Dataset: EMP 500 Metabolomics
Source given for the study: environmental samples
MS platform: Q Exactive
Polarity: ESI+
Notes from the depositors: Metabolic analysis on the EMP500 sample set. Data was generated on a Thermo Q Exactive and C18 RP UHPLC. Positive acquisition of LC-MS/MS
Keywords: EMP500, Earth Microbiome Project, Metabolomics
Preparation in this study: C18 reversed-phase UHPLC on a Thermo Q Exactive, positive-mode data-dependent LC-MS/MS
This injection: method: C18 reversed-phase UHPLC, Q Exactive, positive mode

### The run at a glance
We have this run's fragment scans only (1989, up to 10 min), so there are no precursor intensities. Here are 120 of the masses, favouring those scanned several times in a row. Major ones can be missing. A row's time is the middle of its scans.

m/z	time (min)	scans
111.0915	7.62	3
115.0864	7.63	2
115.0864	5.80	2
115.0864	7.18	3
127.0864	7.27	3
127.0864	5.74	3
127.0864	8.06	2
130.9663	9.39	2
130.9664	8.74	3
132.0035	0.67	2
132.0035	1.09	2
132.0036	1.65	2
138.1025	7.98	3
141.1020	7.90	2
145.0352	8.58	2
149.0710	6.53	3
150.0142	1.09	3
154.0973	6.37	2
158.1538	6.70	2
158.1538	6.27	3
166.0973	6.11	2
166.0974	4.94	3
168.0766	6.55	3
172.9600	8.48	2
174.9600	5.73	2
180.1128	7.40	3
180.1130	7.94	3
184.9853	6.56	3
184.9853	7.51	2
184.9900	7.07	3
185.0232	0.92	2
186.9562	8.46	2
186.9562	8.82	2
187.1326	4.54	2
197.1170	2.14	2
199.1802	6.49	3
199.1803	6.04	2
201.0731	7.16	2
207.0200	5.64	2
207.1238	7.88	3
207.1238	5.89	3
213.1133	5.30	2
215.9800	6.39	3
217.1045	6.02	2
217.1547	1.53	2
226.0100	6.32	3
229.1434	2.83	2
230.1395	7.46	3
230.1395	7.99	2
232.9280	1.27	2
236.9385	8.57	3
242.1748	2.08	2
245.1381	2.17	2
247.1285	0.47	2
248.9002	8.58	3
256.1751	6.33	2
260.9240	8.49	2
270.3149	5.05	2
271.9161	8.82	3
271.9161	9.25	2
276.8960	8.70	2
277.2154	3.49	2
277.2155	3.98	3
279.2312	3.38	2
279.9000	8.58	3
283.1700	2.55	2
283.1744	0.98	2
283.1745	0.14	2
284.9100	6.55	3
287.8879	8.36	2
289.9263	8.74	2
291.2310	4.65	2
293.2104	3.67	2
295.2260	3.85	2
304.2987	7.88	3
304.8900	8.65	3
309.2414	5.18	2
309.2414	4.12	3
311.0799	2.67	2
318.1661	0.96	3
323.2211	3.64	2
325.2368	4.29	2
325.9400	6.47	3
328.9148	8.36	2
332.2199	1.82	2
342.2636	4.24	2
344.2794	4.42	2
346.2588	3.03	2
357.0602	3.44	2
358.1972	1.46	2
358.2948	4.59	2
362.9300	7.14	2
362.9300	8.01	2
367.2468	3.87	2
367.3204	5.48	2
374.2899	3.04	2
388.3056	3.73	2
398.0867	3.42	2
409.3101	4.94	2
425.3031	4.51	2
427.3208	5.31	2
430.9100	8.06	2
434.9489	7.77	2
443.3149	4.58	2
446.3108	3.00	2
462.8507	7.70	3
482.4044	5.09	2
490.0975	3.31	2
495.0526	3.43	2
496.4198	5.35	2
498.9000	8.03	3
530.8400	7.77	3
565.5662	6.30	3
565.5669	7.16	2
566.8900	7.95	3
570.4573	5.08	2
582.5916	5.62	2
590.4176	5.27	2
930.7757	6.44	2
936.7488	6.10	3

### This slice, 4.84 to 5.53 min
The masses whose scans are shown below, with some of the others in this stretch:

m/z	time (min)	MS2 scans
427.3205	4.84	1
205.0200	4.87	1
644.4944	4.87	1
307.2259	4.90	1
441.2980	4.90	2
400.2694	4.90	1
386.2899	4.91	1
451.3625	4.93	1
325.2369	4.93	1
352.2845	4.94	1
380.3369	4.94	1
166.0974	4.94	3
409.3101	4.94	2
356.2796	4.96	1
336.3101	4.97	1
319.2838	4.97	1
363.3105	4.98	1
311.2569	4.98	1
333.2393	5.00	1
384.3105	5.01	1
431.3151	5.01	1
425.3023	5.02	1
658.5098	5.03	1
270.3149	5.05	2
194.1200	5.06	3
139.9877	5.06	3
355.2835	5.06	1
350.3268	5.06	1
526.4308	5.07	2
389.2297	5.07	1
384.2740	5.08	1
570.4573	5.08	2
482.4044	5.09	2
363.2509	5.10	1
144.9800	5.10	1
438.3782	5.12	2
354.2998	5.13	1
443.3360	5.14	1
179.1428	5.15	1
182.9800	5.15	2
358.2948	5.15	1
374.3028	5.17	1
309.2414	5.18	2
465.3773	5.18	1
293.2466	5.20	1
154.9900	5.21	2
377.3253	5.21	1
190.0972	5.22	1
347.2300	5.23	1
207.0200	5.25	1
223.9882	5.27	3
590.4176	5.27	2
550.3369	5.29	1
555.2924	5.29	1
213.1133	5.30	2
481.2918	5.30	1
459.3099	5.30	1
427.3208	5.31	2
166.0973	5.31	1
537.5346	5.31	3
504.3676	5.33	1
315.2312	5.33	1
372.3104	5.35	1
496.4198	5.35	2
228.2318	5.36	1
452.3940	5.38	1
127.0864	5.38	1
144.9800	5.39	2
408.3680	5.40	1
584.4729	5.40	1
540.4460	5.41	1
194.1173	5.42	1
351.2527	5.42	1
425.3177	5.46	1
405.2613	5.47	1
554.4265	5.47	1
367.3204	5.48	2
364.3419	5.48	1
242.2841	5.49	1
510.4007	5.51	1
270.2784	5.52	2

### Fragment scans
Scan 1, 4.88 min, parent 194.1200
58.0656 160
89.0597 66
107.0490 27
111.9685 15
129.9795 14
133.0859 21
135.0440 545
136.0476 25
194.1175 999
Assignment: Likely formula C11H15NO2 ([M+H]+, ion C11H16NO2+). Estimated probability 0.83.
Candidates for C11H15NO2 [M+H]+, with the chance of each: Butyl 4-aminobenzoate, CCCCOC(=O)c1ccc(N)cc1 (0.20) | pentyl pyridine-4-carboxylate, CCCCCOC(=O)c1ccncc1 (0.04) | none of these (0.76)
Peak assignments: 58.0656 = C3H8N+ | 107.0490 = C7H7O+ (loss of C4H9NO) | 135.0440 = C8H7O2+ (loss of C3H9N) | 194.1175 = precursor

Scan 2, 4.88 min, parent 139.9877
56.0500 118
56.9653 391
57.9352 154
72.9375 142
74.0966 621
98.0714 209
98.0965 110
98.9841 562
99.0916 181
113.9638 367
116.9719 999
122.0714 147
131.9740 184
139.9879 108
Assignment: Reads as inorganic or metal-containing ion. Estimated probability 0.80.

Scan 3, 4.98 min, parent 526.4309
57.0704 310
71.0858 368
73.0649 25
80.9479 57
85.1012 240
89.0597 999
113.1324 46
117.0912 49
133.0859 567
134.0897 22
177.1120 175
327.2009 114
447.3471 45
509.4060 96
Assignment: Tentatively CCCCCCCCCCCCCOCCOCCOCCOCCOCCOCCOCCO or a related isomer (C27H56O8, [M+NH4]+). Estimated probability 0.70.
Peak assignments: 57.0704 = C4H9+ | 71.0858 = C5H11+ | 85.1012 = C6H13+ | 113.1324 = C8H17+ | 117.0912 = C6H13O2+ | 327.2009 = C14H31O8+ | 509.4060 = C27H57O8+ (loss of NH3)

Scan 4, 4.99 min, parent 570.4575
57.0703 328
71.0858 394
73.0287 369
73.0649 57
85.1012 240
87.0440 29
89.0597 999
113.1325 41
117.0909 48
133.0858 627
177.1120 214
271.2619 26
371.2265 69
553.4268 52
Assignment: Tentatively CCCCCCCCCCCCCOCCOCCOCCOCCOCCOCCOCCOCCO or a related isomer (C29H60O9, [M+NH4]+). Estimated probability 0.54.
Peak assignments: 57.0703 = C4H9+ | 71.0858 = C5H11+ | 73.0287 = C3H5O2+ | 73.0649 = C4H9O+ | 85.1012 = C6H13+ | 89.0597 = C4H9O2+ | 113.1325 = C8H17+ | 117.0909 = C6H13O2+ | 133.0858 = C6H13O3+ | 177.1120 = C8H17O4+ | 371.2265 = C16H35O9+

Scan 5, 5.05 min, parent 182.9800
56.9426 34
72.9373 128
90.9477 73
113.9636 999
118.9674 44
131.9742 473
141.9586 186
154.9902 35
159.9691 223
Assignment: Reads as inorganic or metal-containing ion. Estimated probability 0.80.

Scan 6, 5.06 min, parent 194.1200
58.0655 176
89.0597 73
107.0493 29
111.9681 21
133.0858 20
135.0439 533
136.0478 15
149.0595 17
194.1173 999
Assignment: Likely formula C11H15NO2 ([M+H]+, ion C11H16NO2+). Estimated probability 0.83.
Candidates for C11H15NO2 [M+H]+, with the chance of each: Butyl 4-aminobenzoate, CCCCOC(=O)c1ccc(N)cc1 (0.20) | pentyl pyridine-4-carboxylate, CCCCCOC(=O)c1ccncc1 (0.04) | none of these (0.76)
Peak assignments: 58.0655 = C3H8N+ | 107.0493 = C7H7O+ (loss of C4H9NO) | 135.0439 = C8H7O2+ (loss of C3H9N) | 194.1173 = precursor

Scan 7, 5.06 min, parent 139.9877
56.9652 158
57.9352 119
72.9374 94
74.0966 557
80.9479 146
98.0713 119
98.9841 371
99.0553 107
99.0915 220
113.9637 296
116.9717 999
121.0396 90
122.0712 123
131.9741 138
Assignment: Reads as inorganic or metal-containing ion. A better scan would help confirm this. Estimated probability 0.78.

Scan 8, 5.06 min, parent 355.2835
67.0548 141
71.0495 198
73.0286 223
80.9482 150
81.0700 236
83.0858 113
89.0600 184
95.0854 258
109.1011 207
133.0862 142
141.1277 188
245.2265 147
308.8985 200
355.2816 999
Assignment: Small ions: 141.1277 C9H17O+, 133.0862 C6H13O3+, 109.1011 C8H13+, 95.0854 C7H11+, 89.0600 C4H9O2+, 83.0858 C6H11+, 81.0700 C6H9+, 73.0286 C3H5O2+, 71.0495 C4H7O+, 67.0548 C5H7+. Commonly read as 133.0862 (polyethylene glycol unit), 89.0600 (polyethylene glycol unit), though other structures fit. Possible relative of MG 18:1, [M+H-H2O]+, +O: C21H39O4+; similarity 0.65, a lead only.

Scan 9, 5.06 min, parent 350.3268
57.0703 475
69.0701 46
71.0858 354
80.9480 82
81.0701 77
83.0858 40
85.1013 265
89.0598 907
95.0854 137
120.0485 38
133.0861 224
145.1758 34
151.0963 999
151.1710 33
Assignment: Tentatively 2-[2-(2-tridecoxyethoxy)ethoxy]ethanol, CCCCCCCCCCCCCOCCOCCOCCO or a related isomer (C19H40O4, [M+NH4]+). Estimated probability 0.57. Likely class: Organooxygen compounds.
Peak assignments: 57.0703 = C4H9+ | 69.0701 = C5H9+ | 71.0858 = C5H11+ | 81.0701 = C6H9+ | 85.1013 = C6H13+ | 95.0854 = C7H11+ | 151.0963 = C6H15O4+

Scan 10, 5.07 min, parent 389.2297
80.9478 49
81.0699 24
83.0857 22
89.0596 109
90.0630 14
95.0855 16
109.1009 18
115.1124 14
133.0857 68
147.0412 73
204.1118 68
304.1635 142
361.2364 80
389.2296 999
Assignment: Tentative composition C23H33O5+. A better scan would help confirm this. Estimated probability 0.81.
Peak assignments: 81.0699 = C6H9+ | 83.0857 = C6H11+ | 95.0855 = C7H11+ | 109.1009 = C8H13+ | 115.1124 = C7H15O+ | 361.2364 = C22H33O4+ (loss of CO) | 389.2296 = precursor

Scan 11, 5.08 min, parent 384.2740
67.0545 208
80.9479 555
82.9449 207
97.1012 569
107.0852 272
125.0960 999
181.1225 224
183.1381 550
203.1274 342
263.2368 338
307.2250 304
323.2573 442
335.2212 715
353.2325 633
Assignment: Tentative composition C21H38NO5+. Estimated probability 0.78.
Peak assignments: 67.0545 = C5H7+ | 97.1012 = C7H13+ | 107.0852 = C8H11+ | 125.0960 = C8H13O+ | 181.1225 = C11H17O2+ | 183.1381 = C11H19O2+ | 203.1274 = C10H19O4+ | 263.2368 = C18H31O+ | 307.2250 = C19H31O3+ (loss of C2H7NO2) | 323.2573 = C20H35O3+ (loss of CH3NO2) | 335.2212 = C20H31O4+ | 353.2325 = C20H33O5+ (loss of CH5N)

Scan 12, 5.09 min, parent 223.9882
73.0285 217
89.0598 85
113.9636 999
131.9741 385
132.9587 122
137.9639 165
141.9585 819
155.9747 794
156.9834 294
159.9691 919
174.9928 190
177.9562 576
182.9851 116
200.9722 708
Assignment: Reads as inorganic or metal-containing ion. Estimated probability 0.80.

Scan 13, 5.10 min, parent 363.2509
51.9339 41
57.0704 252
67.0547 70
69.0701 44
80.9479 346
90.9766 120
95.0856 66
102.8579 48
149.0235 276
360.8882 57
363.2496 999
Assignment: The ion is C20H36NaO4+. This ion alone may not settle the call.

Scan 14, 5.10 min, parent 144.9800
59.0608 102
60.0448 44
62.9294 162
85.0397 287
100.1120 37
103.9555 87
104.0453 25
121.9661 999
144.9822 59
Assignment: Reads as inorganic or metal-containing ion. A better scan would help confirm this. Estimated probability 0.76.

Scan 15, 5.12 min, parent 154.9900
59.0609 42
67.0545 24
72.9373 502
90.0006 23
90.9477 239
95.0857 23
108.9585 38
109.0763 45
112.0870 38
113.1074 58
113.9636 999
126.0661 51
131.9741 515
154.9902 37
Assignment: Reads as inorganic or metal-containing ion. Estimated probability 0.80.

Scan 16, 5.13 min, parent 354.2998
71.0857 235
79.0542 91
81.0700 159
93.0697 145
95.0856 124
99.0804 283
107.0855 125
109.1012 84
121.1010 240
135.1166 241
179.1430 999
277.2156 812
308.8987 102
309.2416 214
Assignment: A weak lead: FA 20:3;O methyl ester, C21H36O3, [M+NH4]+. Estimated probability 0.54.
Peak assignments: 71.0857 = C5H11+ | 79.0542 = C6H7+ | 81.0700 = C6H9+ | 93.0697 = C7H9+ | 95.0856 = C7H11+ | 99.0804 = C6H11O+ | 107.0855 = C8H11+ | 109.1012 = C8H13+ | 121.1010 = C9H13+ | 135.1166 = C10H15+ | 179.1430 = C12H19O+ | 277.2156 = C18H29O2+ | 309.2416 = C19H33O3+ (loss of C2H7N)

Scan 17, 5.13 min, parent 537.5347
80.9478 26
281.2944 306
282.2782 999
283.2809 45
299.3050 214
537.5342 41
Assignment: Tentatively N-[2-(hexadecanoylamino)ethyl]hexadecanamide, CCCCCCCCCCCCCCCC(=O)NCCNC(=O)CCCCCCCCCCCCCCC or a related isomer (C34H68N2O2, [M+H]+). Estimated probability 0.68.
Peak assignments: 281.2944 = C18H37N2+ | 282.2782 = C18H36NO+ | 299.3050 = C18H39N2O+ | 537.5342 = precursor

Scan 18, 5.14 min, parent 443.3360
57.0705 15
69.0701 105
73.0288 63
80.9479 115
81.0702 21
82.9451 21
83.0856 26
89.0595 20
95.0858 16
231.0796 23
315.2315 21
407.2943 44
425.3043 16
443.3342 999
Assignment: Small ions: 95.0858 C7H11+, 89.0595 C4H9O2+, 83.0856 C6H11+, 81.0702 C6H9+, 73.0288 C3H5O2+, 69.0701 C5H9+, 57.0705 C4H9+. Commonly read as 89.0595 (polyethylene glycol unit), though other structures fit.

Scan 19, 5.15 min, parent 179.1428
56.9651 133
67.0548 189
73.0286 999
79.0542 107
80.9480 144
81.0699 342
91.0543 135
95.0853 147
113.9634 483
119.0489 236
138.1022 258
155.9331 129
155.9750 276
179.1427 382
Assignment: The ion is C12H19O+. A better scan would help confirm this.

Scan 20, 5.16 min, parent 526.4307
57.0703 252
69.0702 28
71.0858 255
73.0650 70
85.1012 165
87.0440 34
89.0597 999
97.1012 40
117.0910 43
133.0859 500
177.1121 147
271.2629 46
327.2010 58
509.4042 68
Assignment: Tentatively CCCCCCCCCCCCCOCCOCCOCCOCCOCCOCCOCCO or a related isomer (C27H56O8, [M+NH4]+). Estimated probability 0.69.
Peak assignments: 57.0703 = C4H9+ | 71.0858 = C5H11+ | 73.0650 = C4H9O+ | 85.1012 = C6H13+ | 117.0910 = C6H13O2+ | 271.2629 = C17H35O2+ | 327.2010 = C14H31O8+ | 509.4042 = C27H57O8+ (loss of NH3)

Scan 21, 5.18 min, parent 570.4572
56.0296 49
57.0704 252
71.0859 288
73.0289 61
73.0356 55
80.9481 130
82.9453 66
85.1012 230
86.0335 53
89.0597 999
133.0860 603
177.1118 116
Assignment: Tentatively CCCCCCCCCCCCCOCCOCCOCCOCCOCCOCCOCCOCCO or a related isomer (C29H60O9, [M+NH4]+). Estimated probability 0.54.
Peak assignments: 57.0704 = C4H9+ | 71.0859 = C5H11+ | 73.0289 = C3H5O2+ | 85.1012 = C6H13+ | 89.0597 = C4H9O2+ | 133.0860 = C6H13O3+ | 177.1118 = C8H17O4+

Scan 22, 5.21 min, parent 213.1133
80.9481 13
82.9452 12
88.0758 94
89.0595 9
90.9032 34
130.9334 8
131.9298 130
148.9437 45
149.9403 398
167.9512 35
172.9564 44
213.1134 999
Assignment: Reads as inorganic or metal-containing ion. Estimated probability 0.80.

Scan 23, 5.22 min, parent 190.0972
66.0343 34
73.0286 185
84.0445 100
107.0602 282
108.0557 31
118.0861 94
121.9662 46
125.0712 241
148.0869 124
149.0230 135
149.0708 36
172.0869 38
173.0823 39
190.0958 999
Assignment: Neutral losses: H2O to 172.0869, C2H2O to 148.0869. Small ions: 125.0712 C6H9N2O+, 107.0602 C6H7N2+, 84.0445 C4H6NO+, 66.0343 C4H4N+. Commonly read as 84.0445 (glutamate or glutamine fragment), though other structures fit.

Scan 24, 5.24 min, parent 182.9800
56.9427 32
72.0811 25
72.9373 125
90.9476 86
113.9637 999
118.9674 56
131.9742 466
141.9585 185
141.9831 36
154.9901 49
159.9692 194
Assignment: Reads as inorganic or metal-containing ion. Estimated probability 0.80.

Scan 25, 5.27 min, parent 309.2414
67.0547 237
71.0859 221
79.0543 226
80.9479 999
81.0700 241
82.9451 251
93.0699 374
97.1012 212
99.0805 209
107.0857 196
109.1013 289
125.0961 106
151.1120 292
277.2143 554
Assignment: The ion is C19H33O3+. Estimated probability 1.00. Likely class: Fatty Acyls.
Peak assignments: 67.0547 = C5H7+ | 71.0859 = C5H11+ | 79.0543 = C6H7+ | 81.0700 = C6H9+ | 93.0699 = C7H9+ | 97.1012 = C7H13+ | 99.0805 = C6H11O+ | 107.0857 = C8H11+ | 109.1013 = C8H13+ | 125.0961 = C8H13O+ | 151.1120 = C10H15O+

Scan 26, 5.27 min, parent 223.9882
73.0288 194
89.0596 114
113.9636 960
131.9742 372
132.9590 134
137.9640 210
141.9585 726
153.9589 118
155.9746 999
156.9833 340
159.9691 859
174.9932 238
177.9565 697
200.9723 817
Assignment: Reads as inorganic or metal-containing ion. Estimated probability 0.80.

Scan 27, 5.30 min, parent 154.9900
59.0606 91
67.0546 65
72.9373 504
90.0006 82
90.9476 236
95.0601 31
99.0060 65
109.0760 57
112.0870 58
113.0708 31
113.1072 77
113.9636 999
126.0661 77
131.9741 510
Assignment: Reads as inorganic or metal-containing ion. Estimated probability 0.80.

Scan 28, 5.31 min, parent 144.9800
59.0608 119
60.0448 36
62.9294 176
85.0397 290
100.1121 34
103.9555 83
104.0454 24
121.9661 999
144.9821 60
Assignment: Reads as inorganic or metal-containing ion. A better scan would help confirm this. Estimated probability 0.77.

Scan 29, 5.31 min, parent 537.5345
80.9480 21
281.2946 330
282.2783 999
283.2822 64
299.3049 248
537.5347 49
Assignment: Tentatively N-[2-(hexadecanoylamino)ethyl]hexadecanamide, CCCCCCCCCCCCCCCC(=O)NCCNC(=O)CCCCCCCCCCCCCCC or a related isomer (C34H68N2O2, [M+H]+). Estimated probability 0.68.
Peak assignments: 281.2946 = C18H37N2+ | 282.2783 = C18H36NO+ | 299.3049 = C18H39N2O+ | 537.5347 = precursor

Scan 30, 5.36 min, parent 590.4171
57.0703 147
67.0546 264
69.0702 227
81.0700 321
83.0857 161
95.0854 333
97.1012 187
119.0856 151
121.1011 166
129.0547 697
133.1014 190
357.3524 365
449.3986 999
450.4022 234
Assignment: Tentative composition C31H61NO7P+. Estimated probability 0.90.
Peak assignments: 57.0703 = C4H9+ | 67.0546 = C5H7+ | 69.0702 = C5H9+ | 81.0700 = C6H9+ | 83.0857 = C6H11+ | 95.0854 = C7H11+ | 97.1012 = C7H13+ | 119.0856 = C9H11+ | 121.1011 = C9H13+ | 129.0547 = C6H9O3+ | 133.1014 = C10H13+ | 357.3524 = C26H45+ | 449.3986 = C29H53O3+

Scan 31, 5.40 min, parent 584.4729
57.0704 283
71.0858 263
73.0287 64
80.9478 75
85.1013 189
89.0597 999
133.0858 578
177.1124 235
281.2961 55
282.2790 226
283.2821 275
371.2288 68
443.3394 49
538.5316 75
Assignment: The ion is C30H66NO9+. Estimated probability 1.00. Likely class: Organooxygen compounds.
Peak assignments: 57.0704 = C4H9+ | 71.0858 = C5H11+ | 73.0287 = C3H5O2+ | 85.1013 = C6H13+ | 89.0597 = C4H9O2+ | 133.0858 = C6H13O3+ | 177.1124 = C8H17O4+ | 282.2790 = C18H36NO+ | 371.2288 = C16H35O9+

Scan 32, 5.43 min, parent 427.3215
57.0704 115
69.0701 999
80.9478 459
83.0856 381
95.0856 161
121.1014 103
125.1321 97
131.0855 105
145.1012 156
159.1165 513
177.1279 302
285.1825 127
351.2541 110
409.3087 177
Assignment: The ion is C28H43O3+. A better scan would help confirm this. Estimated probability 0.91.
Peak assignments: 57.0704 = C4H9+ | 69.0701 = C5H9+ | 83.0856 = C6H11+ | 95.0856 = C7H11+ | 121.1014 = C9H13+ | 125.1321 = C9H17+ | 131.0855 = C10H11+ | 145.1012 = C11H13+ | 159.1165 = C12H15+ | 177.1279 = C12H17O+ | 409.3087 = C28H41O2+ (loss of H2O)

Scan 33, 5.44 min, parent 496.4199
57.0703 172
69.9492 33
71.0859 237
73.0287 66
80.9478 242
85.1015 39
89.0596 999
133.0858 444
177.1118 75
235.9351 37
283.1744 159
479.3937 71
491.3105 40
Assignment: Tentatively 3,6,9,12,15,18-Hexaoxadotriacontan-1-ol, CCCCCCCCCCCCCCOCCOCCOCCOCCOCCOCCO or a related isomer (C26H54O7, [M+NH4]+). Estimated probability 0.58.
Peak assignments: 57.0703 = C4H9+ | 71.0859 = C5H11+ | 73.0287 = C3H5O2+ | 283.1744 = C12H27O7+ | 479.3937 = C26H55O7+ (loss of NH3)

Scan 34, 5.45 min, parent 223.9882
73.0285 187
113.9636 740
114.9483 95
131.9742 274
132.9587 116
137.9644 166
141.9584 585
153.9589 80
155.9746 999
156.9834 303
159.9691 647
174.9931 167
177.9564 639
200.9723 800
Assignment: Reads as inorganic or metal-containing ion. Estimated probability 0.80.

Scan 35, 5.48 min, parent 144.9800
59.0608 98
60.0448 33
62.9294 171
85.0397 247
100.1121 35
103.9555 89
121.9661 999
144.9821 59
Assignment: Reads as inorganic or metal-containing ion. A better scan would help confirm this. Estimated probability 0.76.

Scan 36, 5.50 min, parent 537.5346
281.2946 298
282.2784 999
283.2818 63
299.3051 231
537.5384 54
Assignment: The ion is C34H69N2O2+. Estimated probability 1.00. Likely class: Fatty Acyls.
Peak assignments: 281.2946 = C18H37N2+ | 282.2784 = C18H36NO+ | 299.3051 = C18H39N2O+ | 537.5384 = precursor

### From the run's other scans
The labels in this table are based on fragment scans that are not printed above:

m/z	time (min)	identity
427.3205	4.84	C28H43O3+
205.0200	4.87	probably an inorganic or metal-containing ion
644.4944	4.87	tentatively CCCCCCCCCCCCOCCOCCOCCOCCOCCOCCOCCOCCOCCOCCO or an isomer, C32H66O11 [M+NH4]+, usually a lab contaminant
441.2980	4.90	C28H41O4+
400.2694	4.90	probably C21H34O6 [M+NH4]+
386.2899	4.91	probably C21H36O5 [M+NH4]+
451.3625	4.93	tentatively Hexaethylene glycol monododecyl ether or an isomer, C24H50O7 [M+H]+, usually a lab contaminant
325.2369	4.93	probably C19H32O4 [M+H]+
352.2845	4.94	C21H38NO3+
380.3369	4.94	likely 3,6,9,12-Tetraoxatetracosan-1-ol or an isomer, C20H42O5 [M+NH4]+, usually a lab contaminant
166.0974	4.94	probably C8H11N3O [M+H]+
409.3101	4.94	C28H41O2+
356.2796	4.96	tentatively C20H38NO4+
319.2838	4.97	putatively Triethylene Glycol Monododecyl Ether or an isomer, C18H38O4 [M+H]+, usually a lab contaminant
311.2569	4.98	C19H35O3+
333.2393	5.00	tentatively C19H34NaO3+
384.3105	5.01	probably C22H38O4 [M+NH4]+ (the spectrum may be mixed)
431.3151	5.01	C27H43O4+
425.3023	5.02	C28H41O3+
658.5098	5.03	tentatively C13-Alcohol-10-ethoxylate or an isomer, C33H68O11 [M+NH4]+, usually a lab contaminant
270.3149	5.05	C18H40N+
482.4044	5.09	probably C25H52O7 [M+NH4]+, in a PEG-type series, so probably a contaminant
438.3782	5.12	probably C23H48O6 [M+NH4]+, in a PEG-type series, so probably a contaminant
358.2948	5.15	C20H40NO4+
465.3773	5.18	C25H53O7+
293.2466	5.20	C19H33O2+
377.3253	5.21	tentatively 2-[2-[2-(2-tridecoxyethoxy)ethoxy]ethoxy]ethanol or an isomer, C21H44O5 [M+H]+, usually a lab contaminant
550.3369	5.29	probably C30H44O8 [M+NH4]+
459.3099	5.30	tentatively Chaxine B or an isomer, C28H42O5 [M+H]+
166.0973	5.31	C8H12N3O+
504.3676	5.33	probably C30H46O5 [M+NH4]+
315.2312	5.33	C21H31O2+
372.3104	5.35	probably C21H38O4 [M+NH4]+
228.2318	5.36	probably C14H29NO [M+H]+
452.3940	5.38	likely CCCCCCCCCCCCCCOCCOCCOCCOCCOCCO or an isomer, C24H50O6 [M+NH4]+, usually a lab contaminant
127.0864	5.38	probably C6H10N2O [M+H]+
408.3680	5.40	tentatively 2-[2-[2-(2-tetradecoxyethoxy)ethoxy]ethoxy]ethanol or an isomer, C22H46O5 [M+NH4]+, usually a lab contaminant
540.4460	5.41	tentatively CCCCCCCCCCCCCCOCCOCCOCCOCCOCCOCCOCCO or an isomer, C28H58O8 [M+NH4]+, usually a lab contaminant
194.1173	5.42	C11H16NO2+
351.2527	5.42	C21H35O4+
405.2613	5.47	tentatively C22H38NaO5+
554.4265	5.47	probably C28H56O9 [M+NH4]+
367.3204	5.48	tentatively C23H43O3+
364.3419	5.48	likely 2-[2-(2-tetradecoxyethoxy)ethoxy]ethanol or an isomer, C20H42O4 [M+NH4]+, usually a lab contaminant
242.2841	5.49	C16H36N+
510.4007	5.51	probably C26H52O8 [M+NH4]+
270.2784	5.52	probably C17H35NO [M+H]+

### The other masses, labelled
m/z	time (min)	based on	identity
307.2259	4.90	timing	probably [M+H-H2O]+ of the molecule that gives 325.2369 (C19H32O4)
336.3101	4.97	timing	probably [M+NH4]+ of the molecule that gives 319.2838 (putatively Triethylene Glycol Monododecyl Ether or an isomer), usually a lab contaminant
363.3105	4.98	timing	probably [M+H]+ of the molecule that gives 380.3369 (likely 3,6,9,12-Tetraoxatetracosan-1-ol or an isomer), usually a lab contaminant
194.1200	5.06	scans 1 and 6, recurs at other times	probably C11H15NO2 [M+H]+ (perhaps background, or a peak's tail)
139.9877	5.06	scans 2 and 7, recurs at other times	probably an inorganic or metal-containing ion (perhaps background, or a peak's tail)
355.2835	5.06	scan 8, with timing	probably [M+Na]+ of the molecule that gives 350.3268 (tentatively 2-[2-(2-tridecoxyethoxy)ethoxy]ethanol or an isomer), usually a lab contaminant
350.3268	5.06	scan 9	tentatively 2-[2-(2-tridecoxyethoxy)ethoxy]ethanol or an isomer, C19H40O4 [M+NH4]+, usually a lab contaminant
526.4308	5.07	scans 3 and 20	tentatively CCCCCCCCCCCCCOCCOCCOCCOCCOCCOCCOCCO or an isomer, C27H56O8 [M+NH4]+, usually a lab contaminant
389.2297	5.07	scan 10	tentatively C23H33O5+
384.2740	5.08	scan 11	tentatively C21H38NO5+
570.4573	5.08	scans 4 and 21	tentatively CCCCCCCCCCCCCOCCOCCOCCOCCOCCOCCOCCOCCO or an isomer, C29H60O9 [M+NH4]+, usually a lab contaminant
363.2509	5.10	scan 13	probably C20H36NaO4+
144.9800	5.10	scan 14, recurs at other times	probably an inorganic or metal-containing ion (perhaps background, or a peak's tail)
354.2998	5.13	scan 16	tentatively FA 20:3;O methyl ester, C21H36O3 [M+NH4]+
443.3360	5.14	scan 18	unassigned
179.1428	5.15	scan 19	probably C12H19O+
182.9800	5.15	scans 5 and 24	probably an inorganic or metal-containing ion
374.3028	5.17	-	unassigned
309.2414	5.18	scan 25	C19H33O3+
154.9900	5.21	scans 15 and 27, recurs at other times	probably an inorganic or metal-containing ion (perhaps background, or a peak's tail)
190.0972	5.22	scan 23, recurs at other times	unassigned (perhaps background, or a peak's tail)
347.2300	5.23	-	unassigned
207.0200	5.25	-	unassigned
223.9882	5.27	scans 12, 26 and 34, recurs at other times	probably an inorganic or metal-containing ion (perhaps background, or a peak's tail)
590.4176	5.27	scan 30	tentatively C31H61NO7P+
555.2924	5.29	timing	probably [M+Na]+ of the molecule that gives 550.3369 (C30H44O8)
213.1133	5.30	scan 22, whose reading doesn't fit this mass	unassigned
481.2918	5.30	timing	probably [M+Na]+ of the molecule that gives 459.3099 (tentatively Chaxine B or an isomer)
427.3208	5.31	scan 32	probably C28H43O3+
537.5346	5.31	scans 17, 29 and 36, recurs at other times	tentatively N-[2-(hexadecanoylamino)ethyl]hexadecanamide or an isomer, C34H68N2O2 [M+H]+, usually a lab contaminant (perhaps background, or a peak's tail)
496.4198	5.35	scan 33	tentatively 3,6,9,12,15,18-Hexaoxadotriacontan-1-ol or an isomer, C26H54O7 [M+NH4]+, usually a lab contaminant
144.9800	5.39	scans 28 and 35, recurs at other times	probably an inorganic or metal-containing ion (perhaps background, or a peak's tail)
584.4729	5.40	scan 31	C30H66NO9+, in a PEG-type series, so probably a contaminant
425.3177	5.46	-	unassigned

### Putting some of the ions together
- At 4.93 min, 2 masses probably come from one molecule, C19H32O4: 325.2369 [M+H]+ and 307.2259 [M+H-H2O]+.
- At 4.94 min, 2 masses probably come from one molecule, likely 3,6,9,12-Tetraoxatetracosan-1-ol or an isomer (C20H42O5), usually a lab contaminant: 380.3369 [M+NH4]+ and 363.3105 [M+H]+.
- At 4.97 min, 2 masses probably come from one molecule, putatively Triethylene Glycol Monododecyl Ether or an isomer (C18H38O4), usually a lab contaminant: 319.2838 [M+H]+ and 336.3101 [M+NH4]+.
- At 5.06 min, 2 masses probably come from one molecule, tentatively 2-[2-(2-tridecoxyethoxy)ethoxy]ethanol or an isomer (C19H40O4), usually a lab contaminant: 350.3268 [M+NH4]+ and 355.2835 [M+Na]+.
- At 5.29 min, 2 masses probably come from one molecule, C30H44O8: 550.3369 [M+NH4]+ and 555.2924 [M+Na]+.
- At 5.30 min, 2 masses probably come from one molecule, tentatively Chaxine B or an isomer (C28H42O5): 459.3099 [M+H]+ and 481.2918 [M+Na]+.